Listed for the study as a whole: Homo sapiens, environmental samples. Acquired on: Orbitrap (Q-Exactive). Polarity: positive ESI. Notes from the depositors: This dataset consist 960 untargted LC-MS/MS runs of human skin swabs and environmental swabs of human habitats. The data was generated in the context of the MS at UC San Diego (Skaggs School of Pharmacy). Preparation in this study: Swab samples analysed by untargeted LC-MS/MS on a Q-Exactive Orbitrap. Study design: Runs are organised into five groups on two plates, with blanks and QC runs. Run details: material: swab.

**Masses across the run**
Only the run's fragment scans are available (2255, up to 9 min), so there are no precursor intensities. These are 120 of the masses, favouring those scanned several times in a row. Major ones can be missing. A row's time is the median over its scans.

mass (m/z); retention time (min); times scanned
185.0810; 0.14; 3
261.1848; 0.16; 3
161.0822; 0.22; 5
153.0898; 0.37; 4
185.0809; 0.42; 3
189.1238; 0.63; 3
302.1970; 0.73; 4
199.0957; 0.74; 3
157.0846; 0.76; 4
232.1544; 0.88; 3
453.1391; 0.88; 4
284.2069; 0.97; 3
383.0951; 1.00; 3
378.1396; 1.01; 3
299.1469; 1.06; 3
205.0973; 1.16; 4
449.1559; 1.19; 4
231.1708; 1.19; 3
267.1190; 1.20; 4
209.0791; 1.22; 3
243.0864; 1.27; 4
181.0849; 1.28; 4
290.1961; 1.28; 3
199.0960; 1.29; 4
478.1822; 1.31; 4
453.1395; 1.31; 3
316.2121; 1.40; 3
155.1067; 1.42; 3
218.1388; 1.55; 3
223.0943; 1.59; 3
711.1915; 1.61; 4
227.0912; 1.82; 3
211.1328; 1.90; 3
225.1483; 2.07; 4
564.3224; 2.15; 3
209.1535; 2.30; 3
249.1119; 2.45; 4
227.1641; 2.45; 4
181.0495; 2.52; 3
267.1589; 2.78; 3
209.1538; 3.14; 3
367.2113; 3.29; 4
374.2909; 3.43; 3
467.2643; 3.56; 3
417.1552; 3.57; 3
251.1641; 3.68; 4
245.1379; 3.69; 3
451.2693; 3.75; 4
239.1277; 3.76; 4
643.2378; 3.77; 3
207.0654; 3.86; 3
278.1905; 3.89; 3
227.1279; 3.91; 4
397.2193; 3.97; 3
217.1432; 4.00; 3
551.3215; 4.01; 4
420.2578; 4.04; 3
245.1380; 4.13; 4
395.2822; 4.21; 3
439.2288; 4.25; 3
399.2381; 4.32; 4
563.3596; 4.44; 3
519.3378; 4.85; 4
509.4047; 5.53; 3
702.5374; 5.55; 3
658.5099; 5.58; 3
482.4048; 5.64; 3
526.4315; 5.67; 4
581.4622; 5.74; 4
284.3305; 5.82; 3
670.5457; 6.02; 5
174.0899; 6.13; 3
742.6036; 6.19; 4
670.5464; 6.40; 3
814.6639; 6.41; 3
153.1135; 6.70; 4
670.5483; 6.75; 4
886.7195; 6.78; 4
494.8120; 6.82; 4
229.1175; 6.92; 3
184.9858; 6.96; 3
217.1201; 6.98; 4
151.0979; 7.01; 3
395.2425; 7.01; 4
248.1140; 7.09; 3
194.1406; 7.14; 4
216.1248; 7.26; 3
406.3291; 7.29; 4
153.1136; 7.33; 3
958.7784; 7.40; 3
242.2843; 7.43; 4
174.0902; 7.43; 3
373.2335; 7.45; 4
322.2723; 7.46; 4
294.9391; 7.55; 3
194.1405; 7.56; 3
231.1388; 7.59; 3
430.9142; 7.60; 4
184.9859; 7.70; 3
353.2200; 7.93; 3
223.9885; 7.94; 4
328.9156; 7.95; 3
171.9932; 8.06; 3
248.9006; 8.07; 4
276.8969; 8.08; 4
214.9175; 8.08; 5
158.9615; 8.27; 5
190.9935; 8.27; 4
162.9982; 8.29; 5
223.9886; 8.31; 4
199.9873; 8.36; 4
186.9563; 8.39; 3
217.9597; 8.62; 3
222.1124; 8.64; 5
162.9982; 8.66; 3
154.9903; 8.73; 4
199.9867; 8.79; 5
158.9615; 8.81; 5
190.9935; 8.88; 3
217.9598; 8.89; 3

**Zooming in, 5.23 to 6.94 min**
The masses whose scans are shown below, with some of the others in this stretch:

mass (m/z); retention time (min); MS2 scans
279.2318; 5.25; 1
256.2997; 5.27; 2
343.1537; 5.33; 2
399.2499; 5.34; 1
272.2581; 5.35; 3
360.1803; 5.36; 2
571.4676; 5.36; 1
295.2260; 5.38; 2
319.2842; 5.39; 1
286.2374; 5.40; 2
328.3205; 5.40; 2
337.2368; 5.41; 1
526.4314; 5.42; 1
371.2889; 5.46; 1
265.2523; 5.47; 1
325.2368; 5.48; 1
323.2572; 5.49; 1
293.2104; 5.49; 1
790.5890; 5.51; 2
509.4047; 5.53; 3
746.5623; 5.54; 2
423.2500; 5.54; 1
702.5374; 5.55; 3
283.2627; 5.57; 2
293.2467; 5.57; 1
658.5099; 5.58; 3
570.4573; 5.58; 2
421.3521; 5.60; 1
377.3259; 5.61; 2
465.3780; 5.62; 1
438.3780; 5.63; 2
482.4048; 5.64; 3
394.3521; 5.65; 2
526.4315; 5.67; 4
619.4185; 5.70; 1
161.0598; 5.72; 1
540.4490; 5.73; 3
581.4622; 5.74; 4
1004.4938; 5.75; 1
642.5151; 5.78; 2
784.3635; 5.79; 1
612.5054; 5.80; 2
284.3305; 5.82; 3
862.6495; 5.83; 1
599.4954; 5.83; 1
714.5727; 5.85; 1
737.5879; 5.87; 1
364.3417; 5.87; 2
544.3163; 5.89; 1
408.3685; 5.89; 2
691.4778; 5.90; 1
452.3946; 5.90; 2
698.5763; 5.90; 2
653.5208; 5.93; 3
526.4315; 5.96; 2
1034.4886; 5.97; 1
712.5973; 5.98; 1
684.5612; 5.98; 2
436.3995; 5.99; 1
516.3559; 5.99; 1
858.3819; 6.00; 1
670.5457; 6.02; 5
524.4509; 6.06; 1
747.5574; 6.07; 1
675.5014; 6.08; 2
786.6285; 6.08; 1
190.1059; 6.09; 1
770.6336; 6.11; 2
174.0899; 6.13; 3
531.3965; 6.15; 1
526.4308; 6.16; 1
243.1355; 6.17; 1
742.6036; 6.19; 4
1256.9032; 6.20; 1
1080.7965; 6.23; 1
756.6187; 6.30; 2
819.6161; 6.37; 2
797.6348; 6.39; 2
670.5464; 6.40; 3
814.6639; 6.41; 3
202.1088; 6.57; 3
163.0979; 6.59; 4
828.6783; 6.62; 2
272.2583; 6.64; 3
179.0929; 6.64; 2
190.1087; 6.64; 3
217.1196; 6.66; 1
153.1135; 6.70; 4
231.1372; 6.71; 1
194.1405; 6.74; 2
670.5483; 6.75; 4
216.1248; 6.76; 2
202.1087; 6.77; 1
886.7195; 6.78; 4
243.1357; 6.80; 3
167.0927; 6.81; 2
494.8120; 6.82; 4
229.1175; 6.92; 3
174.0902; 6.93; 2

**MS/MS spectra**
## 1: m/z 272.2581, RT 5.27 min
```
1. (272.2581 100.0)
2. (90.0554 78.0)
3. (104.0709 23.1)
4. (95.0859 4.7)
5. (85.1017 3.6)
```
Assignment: Peaks explained: 104.0709 C4H10NO2+, 95.0859 C7H11+, 90.0554 C3H8NO2+, 85.1017 C6H13+. Ion formula C16H34NO2+; adduct and structure open.

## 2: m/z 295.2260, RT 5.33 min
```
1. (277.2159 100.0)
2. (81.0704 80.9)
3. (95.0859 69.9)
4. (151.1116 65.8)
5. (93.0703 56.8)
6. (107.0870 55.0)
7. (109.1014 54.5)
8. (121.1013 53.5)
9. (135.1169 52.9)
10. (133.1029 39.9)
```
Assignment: Fragment formulas: 277.2159 C18H29O2+, 81.0704 C6H9+. Ion C18H31O3+, likely [M+H]+ of C18H30O3; structure open.

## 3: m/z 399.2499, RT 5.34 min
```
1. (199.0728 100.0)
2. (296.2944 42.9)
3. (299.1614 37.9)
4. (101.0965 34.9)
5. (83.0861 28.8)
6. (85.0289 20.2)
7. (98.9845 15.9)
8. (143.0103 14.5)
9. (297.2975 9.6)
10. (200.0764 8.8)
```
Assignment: Likely Tri(butoxyethyl)phosphate, CCCCOCCOP(=O)(OCCOCCCC)OCCOCCCC (C18H39O7P, [M+H]+).
Chance of each structure for C18H39O7P [M+H]+: Tri(butoxyethyl)phosphate, CCCCOCCOP(=O)(OCCOCCCC)OCCOCCCC, p=89%; not listed, p=11%

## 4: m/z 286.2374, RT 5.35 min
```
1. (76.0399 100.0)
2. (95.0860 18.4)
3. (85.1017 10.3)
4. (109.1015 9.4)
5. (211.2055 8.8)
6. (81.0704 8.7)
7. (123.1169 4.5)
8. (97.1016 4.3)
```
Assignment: Neutral losses: C2H5NO2 (glycine) to 211.2055. C16H31NO3, [M+H]+: Gly-C14:0 or an isomer (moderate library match). CCCCCCCCCCCCCC(=O)NCC(=O)O Branching and double-bond position are not determined by this spectrum.

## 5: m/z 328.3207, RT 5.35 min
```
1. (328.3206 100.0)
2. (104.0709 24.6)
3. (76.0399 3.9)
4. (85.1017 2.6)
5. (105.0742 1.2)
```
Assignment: Fragments: 104.0709 C4H10NO2+, 85.1017 C6H13+, 76.0399 C2H6NO2+. Ion formula C20H42NO2+; adduct and structure open.

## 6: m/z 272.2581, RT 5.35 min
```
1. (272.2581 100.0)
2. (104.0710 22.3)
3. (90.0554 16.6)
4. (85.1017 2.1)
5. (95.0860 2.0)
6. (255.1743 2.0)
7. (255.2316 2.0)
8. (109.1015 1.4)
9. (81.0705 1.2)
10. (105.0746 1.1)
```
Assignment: Assigned product ions: 255.2316 C16H31O2+, 109.1015 C8H13+, 104.0710 C4H10NO2+, 95.0860 C7H11+, 90.0554 C3H8NO2+, 85.1017 C6H13+. Ion formula C16H34NO2+; adduct and structure open.

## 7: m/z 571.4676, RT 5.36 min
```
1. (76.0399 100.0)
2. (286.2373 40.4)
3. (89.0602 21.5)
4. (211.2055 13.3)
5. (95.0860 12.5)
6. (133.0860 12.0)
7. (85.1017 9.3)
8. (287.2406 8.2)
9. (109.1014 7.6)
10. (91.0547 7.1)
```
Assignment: Elutes with scan 4, and the two masses fit one molecule, C16H31NO3, as [M+H]+ there and [2M+H]+ here. The ion is then C32H63N2O6+.

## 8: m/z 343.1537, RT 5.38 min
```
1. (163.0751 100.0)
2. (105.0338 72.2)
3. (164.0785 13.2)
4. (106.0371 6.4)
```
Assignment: Assigned ions: 163.0751 C10H11O2+, 105.0338 C7H5O+. [M+H]+ of C20H22O5; best candidate, uncertain: Di(propylene glycol) dibenzoate, CC(COCC(C)OC(=O)c1ccccc1)OC(=O)c1ccccc1. Class: Benzene and substituted derivatives.
Chance of each structure for C20H22O5 [M+H]+: Di(propylene glycol) dibenzoate, CC(COCC(C)OC(=O)c1ccccc1)OC(=O)c1ccccc1, p=61%; 2-(2-benzoyloxypropoxy)propyl benzoate, CC(COC(=O)c1ccccc1)OCC(C)OC(=O)c1ccccc1, p=11%; 3-(3-benzoyloxypropoxy)propyl benzoate, O=C(OCCCOCCCOC(=O)c1ccccc1)c1ccccc1, p=10%; 2-(1-benzoyloxypropan-2-yloxy)propyl benzoate, CC(COC(=O)c1ccccc1)OC(C)COC(=O)c1ccccc1, p=9%; not listed, p=9%

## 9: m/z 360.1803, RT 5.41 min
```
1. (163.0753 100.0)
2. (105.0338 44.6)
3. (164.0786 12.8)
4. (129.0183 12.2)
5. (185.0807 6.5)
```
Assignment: Comes out with scan 8, and the two masses fit one molecule, C20H22O5, as [M+H]+ there and [M+NH4]+ here. That would make the ion C20H26NO5+.

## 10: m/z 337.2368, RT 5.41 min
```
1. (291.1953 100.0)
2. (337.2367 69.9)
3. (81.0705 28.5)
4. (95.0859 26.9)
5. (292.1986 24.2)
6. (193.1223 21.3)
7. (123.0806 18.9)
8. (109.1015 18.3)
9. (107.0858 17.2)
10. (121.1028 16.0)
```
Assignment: Fragments: 291.1953 C18H27O3+, 81.0705 C6H9+. Ion formula C20H33O4+; adduct and structure open.

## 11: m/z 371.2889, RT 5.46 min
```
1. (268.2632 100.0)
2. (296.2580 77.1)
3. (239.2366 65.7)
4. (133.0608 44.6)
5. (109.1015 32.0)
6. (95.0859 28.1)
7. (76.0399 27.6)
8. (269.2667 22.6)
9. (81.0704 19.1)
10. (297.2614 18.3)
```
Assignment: Precursor loses C2H5NO2 to 296.2580. Low-mass fragments fit 109.1015 C8H13+, 95.0859 C7H11+, 81.0704 C6H9+, 76.0399 C2H6NO2+. Formula: undetermined. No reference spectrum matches.

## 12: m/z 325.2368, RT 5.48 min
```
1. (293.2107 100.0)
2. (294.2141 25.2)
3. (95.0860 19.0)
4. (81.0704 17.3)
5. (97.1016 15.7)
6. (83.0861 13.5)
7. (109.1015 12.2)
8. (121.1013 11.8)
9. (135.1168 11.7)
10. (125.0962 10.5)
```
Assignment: Assigned product ions: 293.2107 C18H29O3+, 95.0860 C7H11+. Ion C19H33O4+, likely [M+H]+ of C19H32O4; structure open.

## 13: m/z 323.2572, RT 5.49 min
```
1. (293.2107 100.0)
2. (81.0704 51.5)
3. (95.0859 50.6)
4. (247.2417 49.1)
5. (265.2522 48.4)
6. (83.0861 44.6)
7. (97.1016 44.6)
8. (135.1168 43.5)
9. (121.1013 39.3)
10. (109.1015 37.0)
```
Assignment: Fragments: 247.2417 C18H31+, 95.0859 C7H11+, 81.0704 C6H9+. Tentative composition C18H36NaO3+.
Chance of each structure for C18H36O3 [M+Na]+: 10(S)-Hydroxyoctadecanoic acid, CCCCCCCCC(O)CCCCCCCCC(=O)O, p=6%; 18-hydroxyoctadecanoic acid, O=C(O)CCCCCCCCCCCCCCCCCO, p=5%; 8-hydroxyoctadecanoic acid, CCCCCCCCCCC(O)CCCCCCC(=O)O, p=4%; 9-hydroxy-octadecanoate, CCCCCCCCCC(O)CCCCCCCC(=O)O, p=4%; not listed, p=81%

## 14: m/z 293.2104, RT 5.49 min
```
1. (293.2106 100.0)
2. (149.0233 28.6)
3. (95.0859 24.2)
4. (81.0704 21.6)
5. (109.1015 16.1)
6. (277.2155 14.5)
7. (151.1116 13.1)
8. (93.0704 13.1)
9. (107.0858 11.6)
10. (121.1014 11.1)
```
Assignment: Assigned product ions: 151.1116 C10H15O+, 109.1015 C8H13+, 95.0859 C7H11+, 81.0704 C6H9+. Ion formula C18H29O3+; adduct and structure open.

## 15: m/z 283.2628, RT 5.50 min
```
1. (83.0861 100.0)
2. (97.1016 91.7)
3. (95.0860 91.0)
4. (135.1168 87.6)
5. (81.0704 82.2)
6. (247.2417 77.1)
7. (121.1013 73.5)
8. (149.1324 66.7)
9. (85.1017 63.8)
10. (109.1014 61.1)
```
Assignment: Fragment formulas: 247.2417 C18H31+, 135.1168 C10H15+, 97.1016 C7H13+, 95.0860 C7H11+, 83.0861 C6H11+, 81.0704 C6H9+. Ion formula C18H35O2+; adduct and structure open.

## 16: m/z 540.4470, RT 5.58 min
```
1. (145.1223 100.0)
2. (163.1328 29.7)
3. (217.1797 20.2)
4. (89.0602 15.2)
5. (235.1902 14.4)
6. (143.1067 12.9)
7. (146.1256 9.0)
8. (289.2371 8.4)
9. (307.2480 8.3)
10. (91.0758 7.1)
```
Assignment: Fragment formulas: 235.1902 C12H27O4+, 217.1797 C12H25O3+, 163.1328 C8H19O3+, 145.1223 C8H17O2+. Ion C28H62NO8+, likely [M+NH4]+ of C28H58O8; structure open. Class: Organooxygen compounds.
Chance of each structure for C28H58O8 [M+NH4]+: Poly THF n7, OCCCCOCCCCOCCCCOCCCCOCCCCOCCCCOCCCCO, p=23%; not listed, p=77%

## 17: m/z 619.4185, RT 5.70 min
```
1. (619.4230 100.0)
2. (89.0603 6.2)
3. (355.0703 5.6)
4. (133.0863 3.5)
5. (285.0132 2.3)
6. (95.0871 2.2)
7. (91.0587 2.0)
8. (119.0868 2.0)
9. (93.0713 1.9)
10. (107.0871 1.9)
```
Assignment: Low-mass fragments fit 133.0863 C6H13O3+, 89.0603 C4H9O2+. Formula: undetermined. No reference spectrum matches.

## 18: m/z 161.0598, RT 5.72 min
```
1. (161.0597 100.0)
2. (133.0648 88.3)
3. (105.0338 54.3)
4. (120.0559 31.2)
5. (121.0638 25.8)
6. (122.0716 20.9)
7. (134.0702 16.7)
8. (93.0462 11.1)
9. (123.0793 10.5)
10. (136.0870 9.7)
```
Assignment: Peaks explained: 133.0648 C9H9O+, 105.0338 C7H5O+. Ion formula C10H9O2+; adduct and structure open.

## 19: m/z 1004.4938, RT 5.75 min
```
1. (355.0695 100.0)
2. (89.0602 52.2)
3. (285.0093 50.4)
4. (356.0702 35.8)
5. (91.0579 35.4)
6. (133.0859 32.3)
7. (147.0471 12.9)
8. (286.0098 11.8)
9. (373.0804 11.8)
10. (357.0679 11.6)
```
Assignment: Low-mass fragments fit 133.0859 C6H13O3+, 89.0602 C4H9O2+. Formula: undetermined. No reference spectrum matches.

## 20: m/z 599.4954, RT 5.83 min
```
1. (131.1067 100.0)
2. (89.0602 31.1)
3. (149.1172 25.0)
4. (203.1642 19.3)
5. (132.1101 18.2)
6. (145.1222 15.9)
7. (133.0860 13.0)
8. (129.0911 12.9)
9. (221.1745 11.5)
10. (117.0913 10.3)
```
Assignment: Low-mass fragments fit 149.1172 C7H17O3+, 145.1222 C8H17O2+, 133.0860 C6H13O3+, 131.1067 C7H15O2+, 89.0602 C4H9O2+. Formula: undetermined. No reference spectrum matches.

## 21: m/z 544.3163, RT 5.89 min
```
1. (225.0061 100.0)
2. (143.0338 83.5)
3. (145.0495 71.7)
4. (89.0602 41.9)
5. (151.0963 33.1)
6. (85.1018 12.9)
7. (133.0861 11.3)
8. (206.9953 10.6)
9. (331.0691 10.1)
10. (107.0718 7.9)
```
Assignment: Low-mass fragments fit 133.0861 C6H13O3+, 89.0602 C4H9O2+, 85.1018 C6H13+. Formula: undetermined. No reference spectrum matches.

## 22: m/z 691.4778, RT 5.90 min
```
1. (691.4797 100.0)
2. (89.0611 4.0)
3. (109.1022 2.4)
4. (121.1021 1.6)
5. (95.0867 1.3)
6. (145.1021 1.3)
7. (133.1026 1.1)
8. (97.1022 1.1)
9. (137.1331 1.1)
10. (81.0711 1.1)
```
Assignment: Low-mass fragments fit 137.1331 C10H17+. Formula: undetermined. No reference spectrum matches.

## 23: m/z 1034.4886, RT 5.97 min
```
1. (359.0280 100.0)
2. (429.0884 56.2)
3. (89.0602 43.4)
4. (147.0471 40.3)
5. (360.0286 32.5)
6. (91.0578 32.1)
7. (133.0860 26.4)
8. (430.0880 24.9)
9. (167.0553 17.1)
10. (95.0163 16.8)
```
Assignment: Likely siloxane background ion.

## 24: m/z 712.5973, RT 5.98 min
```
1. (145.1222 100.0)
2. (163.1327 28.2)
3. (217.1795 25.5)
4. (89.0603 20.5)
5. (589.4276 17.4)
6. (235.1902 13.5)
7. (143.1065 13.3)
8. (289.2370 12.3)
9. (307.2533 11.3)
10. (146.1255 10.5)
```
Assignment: Low-mass fragments fit 163.1327 C8H19O3+, 145.1222 C8H17O2+, 143.1065 C8H15O2+, 89.0603 C4H9O2+. Formula: undetermined. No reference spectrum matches.

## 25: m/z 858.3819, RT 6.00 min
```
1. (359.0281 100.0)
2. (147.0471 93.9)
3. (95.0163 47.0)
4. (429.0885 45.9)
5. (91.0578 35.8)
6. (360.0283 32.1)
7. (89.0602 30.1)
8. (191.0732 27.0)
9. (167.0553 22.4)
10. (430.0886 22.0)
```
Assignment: Low-mass fragments fit 89.0602 C4H9O2+. Formula: undetermined. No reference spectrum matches.

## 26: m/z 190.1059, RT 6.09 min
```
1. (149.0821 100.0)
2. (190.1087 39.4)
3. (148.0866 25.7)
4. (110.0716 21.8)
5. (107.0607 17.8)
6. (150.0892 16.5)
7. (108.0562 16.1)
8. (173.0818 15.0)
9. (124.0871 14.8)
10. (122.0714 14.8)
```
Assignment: Low-mass fragments fit 124.0871 C6H10N3+, 122.0714 C6H8N3+, 110.0716 C5H8N3+, 108.0562 C5H6N3+, 107.0607 C6H7N2+. Formula: undetermined. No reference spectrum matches.

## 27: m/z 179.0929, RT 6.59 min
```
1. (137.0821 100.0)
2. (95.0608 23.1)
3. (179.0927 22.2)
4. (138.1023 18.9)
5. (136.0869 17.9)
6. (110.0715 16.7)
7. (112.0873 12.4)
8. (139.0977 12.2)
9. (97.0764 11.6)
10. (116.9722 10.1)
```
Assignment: Assigned product ions: 137.0821 C6H9N4+, 136.0869 C7H10N3+, 110.0715 C5H8N3+, 95.0608 C5H7N2+. Ion formula C8H11N4O+; adduct and structure open.

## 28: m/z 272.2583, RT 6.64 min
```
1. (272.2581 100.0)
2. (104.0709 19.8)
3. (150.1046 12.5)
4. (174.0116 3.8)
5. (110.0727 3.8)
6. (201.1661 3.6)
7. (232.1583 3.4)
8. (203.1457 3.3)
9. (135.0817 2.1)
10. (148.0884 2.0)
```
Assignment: Ion formula C16H34NO2+; adduct and structure open. This scan alone may not settle the call.

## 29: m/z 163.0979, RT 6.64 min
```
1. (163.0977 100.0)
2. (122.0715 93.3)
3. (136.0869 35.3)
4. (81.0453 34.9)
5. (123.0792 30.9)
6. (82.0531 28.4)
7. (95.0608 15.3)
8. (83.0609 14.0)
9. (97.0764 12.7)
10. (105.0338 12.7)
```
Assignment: Fragment formulas: 136.0869 C7H10N3+, 122.0715 C6H8N3+, 81.0453 C4H5N2+. Ion formula C8H11N4+; adduct and structure open.

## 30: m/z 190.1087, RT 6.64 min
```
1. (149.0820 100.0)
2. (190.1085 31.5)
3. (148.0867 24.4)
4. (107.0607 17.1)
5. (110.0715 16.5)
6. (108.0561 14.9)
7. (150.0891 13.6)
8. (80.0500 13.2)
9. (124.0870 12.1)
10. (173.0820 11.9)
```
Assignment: Assigned product ions: 149.0820 C7H9N4+, 148.0867 C8H10N3+. Ion formula C9H12N5+; adduct and structure open.

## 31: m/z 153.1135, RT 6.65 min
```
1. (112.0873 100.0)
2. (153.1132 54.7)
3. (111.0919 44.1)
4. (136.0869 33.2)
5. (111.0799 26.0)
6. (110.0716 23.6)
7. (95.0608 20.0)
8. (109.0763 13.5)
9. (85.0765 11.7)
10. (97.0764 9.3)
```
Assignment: Peaks explained: 136.0869 C7H10N3+, 112.0873 C5H10N3+, 111.0919 C6H11N2+, 110.0716 C5H8N3+, 109.0763 C6H9N2+, 95.0608 C5H7N2+. Ion formula C7H13N4+; adduct and structure open.

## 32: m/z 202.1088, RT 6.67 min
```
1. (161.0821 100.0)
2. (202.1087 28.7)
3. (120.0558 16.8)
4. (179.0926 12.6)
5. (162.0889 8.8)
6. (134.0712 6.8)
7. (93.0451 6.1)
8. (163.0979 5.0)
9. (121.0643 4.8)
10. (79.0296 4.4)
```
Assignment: Fragments: 163.0979 C8H11N4+, 161.0821 C8H9N4+, 134.0712 C7H8N3+, 120.0558 C6H6N3+, 93.0451 C5H5N2+, 79.0296 C4H3N2+. Ion formula C10H12N5+; adduct and structure open.

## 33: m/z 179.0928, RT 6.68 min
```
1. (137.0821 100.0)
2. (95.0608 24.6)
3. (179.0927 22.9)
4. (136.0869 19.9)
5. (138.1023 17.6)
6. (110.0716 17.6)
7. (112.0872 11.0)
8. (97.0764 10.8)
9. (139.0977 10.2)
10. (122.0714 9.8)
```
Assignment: Assigned product ions: 137.0821 C6H9N4+, 136.0869 C7H10N3+, 112.0872 C5H10N3+, 110.0716 C5H8N3+, 97.0764 C5H9N2+, 95.0608 C5H7N2+. Ion formula C8H11N4O+; adduct and structure open.

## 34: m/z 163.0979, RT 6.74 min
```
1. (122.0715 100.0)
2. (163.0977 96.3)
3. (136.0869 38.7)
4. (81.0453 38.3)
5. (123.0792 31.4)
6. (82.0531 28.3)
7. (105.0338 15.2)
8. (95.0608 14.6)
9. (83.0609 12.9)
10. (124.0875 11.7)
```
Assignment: Assigned product ions: 136.0869 C7H10N3+, 122.0715 C6H8N3+. Ion formula C8H11N4+; adduct and structure open.

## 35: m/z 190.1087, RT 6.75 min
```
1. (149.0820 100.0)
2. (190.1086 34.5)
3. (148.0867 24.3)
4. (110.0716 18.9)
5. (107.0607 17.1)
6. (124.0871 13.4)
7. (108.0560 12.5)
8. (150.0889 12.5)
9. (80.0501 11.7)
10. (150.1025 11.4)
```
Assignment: Fragments: 149.0820 C7H9N4+, 148.0867 C8H10N3+, 110.0716 C5H8N3+, 107.0607 C6H7N2+. Ion formula C9H12N5+; adduct and structure open.

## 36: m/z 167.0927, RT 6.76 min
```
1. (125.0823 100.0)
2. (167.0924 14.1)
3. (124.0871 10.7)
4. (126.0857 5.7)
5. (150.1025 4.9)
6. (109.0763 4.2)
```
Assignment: Assigned ions: 125.0823 C5H9N4+, 124.0871 C6H10N3+. Ion formula C7H11N4O+; adduct and structure open.

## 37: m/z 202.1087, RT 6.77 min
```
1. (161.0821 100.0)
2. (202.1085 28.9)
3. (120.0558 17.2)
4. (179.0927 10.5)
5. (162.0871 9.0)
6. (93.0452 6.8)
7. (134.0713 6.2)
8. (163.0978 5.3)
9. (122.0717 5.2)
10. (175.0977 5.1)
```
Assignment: Ion formula C10H12N5+; adduct and structure open.

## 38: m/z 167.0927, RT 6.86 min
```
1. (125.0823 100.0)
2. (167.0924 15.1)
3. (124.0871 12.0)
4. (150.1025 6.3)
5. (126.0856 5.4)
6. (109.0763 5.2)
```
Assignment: Assigned product ions: 125.0823 C5H9N4+, 124.0871 C6H10N3+, 109.0763 C6H9N2+. Ion C7H11N4O+, likely [M+H]+ of C7H10N4O; structure open.
Chance of each structure for C7H10N4O [M+H]+: CC(=O)Nc1nc(C)nc(C)n1 (in silico), p=6%; CC(=O)Nc1nnc(C)c(C)n1 (in silico), p=5%; N-[6-(methylamino)pyrimidin-4-yl]acetamide, CNc1cc(NC(C)=O)ncn1, p=4%; not listed, p=85%

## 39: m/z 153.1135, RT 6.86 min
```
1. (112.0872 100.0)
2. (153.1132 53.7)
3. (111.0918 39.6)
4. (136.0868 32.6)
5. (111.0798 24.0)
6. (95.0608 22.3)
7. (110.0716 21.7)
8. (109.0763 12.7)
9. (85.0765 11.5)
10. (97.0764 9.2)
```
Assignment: Assigned ions: 136.0868 C7H10N3+, 112.0872 C5H10N3+, 111.0918 C6H11N2+. Ion formula C7H13N4+; adduct and structure open.

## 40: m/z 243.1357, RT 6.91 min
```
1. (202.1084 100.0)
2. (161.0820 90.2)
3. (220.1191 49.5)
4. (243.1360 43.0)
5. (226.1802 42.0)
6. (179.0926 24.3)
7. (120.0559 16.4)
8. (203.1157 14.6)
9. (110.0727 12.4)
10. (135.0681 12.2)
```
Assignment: Ion formula C12H15N6+; adduct and structure open. Another ion of the same compound would help confirm this.

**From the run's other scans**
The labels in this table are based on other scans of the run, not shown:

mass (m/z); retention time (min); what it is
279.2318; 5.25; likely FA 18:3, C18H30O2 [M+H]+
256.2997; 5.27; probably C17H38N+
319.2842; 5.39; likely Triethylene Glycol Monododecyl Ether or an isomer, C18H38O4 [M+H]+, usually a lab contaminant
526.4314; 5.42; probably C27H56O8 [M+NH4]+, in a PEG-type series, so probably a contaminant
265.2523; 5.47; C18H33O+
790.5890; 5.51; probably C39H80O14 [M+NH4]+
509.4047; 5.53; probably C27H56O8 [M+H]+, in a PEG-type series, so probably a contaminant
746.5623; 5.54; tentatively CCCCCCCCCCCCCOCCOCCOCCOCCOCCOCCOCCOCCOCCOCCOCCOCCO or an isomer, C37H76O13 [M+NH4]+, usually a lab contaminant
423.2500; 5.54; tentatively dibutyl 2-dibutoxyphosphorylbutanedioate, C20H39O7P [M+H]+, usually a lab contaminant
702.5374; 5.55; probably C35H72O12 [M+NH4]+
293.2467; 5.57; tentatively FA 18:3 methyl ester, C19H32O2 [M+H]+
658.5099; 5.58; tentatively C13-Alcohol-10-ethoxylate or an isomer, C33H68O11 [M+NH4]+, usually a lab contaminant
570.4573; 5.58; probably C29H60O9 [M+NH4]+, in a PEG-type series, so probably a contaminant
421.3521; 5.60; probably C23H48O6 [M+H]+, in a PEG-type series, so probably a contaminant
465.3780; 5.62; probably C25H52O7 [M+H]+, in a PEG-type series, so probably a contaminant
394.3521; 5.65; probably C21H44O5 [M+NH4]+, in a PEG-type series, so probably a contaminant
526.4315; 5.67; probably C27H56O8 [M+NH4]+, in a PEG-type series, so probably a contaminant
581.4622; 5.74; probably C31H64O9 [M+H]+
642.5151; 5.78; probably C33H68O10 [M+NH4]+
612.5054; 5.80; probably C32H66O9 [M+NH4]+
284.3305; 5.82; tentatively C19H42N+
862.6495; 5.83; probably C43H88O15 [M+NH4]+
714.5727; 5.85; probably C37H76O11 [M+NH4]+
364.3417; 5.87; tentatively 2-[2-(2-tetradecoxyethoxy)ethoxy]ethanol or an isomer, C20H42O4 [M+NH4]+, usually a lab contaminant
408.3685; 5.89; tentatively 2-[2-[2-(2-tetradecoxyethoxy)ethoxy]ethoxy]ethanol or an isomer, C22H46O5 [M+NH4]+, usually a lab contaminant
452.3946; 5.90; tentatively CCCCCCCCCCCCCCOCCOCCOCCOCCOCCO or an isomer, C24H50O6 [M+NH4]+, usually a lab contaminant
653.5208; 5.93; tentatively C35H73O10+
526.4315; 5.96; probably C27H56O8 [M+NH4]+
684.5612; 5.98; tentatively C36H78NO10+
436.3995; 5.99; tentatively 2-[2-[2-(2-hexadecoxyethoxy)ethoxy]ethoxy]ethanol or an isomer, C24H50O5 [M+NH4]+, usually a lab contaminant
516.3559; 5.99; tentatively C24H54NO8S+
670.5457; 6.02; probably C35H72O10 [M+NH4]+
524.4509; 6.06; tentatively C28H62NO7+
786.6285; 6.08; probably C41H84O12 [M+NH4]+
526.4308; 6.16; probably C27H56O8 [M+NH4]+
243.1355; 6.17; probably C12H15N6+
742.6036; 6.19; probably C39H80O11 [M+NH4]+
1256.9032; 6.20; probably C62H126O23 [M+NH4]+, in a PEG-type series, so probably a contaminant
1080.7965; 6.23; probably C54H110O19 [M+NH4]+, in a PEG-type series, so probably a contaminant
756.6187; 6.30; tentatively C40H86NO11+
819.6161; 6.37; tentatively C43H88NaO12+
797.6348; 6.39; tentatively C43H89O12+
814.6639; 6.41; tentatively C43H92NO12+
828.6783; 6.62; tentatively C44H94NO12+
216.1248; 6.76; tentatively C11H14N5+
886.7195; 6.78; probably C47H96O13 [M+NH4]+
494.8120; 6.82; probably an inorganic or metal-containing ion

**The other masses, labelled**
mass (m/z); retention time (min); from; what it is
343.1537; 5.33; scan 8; tentatively Di(propylene glycol) dibenzoate, C20H22O5 [M+H]+, usually a lab contaminant
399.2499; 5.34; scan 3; likely Tri(butoxyethyl)phosphate, C18H39O7P [M+H]+, usually a lab contaminant
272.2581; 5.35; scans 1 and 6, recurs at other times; C16H34NO2+ (perhaps background, or a peak's tail)
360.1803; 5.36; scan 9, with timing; probably [M+NH4]+ of the molecule that gives 343.1537 (tentatively Di(propylene glycol) dibenzoate), usually a lab contaminant
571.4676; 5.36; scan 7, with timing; probably [2M+H]+ of the molecule that gives 286.2374 (tentatively Gly-C14:0 or an isomer)
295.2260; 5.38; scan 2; probably C18H30O3 [M+H]+
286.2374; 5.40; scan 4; tentatively Gly-C14:0 or an isomer, C16H31NO3 [M+H]+
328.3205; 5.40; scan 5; C20H42NO2+
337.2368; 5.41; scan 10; C20H33O4+
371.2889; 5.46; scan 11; unknown
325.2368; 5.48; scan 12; probably C19H32O4 [M+H]+
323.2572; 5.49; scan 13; tentatively C18H36NaO3+
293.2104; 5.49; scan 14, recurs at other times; C18H29O3+ (perhaps background, or a peak's tail)
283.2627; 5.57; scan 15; C18H35O2+
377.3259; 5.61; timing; probably [M+H]+ of the molecule that gives 394.3521 (C21H44O5), in a PEG-type series, so probably a contaminant
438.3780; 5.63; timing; probably [M+NH4]+ of the molecule that gives 421.3521 (C23H48O6), in a PEG-type series, so probably a contaminant
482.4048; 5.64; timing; probably [M+NH4]+ of the molecule that gives 465.3780 (C25H52O7), in a PEG-type series, so probably a contaminant
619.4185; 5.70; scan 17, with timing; probably [M+K]+ of the molecule that gives 581.4622 (C31H64O9)
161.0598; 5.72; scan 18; C10H9O2+
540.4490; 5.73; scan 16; probably C28H58O8 [M+NH4]+, in a PEG-type series, so probably a contaminant
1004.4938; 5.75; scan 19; unknown
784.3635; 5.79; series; likely a PEG-type polymer or detergent, one of a series 44.026 Da apart in neutral mass
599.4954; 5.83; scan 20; unknown
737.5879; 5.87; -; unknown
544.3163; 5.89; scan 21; unknown
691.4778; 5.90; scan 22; unknown
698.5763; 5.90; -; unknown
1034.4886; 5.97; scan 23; probably a siloxane background ion, in a PEG-type series, so probably a contaminant
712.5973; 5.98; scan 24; unknown
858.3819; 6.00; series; likely a PEG-type polymer or detergent, one of a series 44.026 Da apart in neutral mass
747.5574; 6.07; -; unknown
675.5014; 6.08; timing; probably [M+Na]+ of the molecule that gives 670.5457 (C35H72O10)
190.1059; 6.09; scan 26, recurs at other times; unknown (perhaps background, or a peak's tail)
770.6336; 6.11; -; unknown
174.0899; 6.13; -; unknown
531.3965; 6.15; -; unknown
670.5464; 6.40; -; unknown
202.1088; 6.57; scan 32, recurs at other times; C10H12N5+ (perhaps background, or a peak's tail)
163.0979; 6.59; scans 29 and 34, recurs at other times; C8H11N4+ (perhaps background, or a peak's tail)
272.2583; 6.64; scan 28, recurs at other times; probably C16H34NO2+ (perhaps background, or a peak's tail)
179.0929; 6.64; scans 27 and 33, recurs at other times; C8H11N4O+ (perhaps background, or a peak's tail)
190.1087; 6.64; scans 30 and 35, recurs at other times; C9H12N5+ (perhaps background, or a peak's tail)
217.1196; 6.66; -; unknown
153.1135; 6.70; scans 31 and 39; C7H13N4+
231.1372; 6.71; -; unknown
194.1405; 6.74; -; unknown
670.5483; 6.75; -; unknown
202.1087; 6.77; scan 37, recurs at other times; C10H12N5+ (perhaps background, or a peak's tail)
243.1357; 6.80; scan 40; probably C12H15N6+
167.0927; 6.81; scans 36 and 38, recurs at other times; probably C7H10N4O [M+H]+ (perhaps background, or a peak's tail)
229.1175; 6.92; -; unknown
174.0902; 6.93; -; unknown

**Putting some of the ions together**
- At 5.33 min, 2 masses probably come from one molecule, tentatively Di(propylene glycol) dibenzoate (C20H22O5), usually a lab contaminant: 343.1537 [M+H]+ and 360.1803 [M+NH4]+.
- At 5.40 min, 2 masses probably come from one molecule, tentatively Gly-C14:0 or an isomer (C16H31NO3): 286.2374 [M+H]+ and 571.4676 [2M+H]+.
- At 5.60 min, 2 masses probably come from one molecule, C23H48O6, in a PEG-type series, so probably a contaminant: 421.3521 [M+H]+ and 438.3780 [M+NH4]+.
- At 5.62 min, 2 masses probably come from one molecule, C25H52O7, in a PEG-type series, so probably a contaminant: 465.3780 [M+H]+ and 482.4048 [M+NH4]+.
- At 5.65 min, 2 masses probably come from one molecule, C21H44O5, in a PEG-type series, so probably a contaminant: 394.3521 [M+NH4]+ and 377.3259 [M+H]+.
- At 5.74 min, 2 masses probably come from one molecule, C31H64O9: 581.4622 [M+H]+ and 619.4185 [M+K]+.
- At 6.02 min, 2 masses probably come from one molecule, C35H72O10: 670.5457 [M+NH4]+ and 675.5014 [M+Na]+.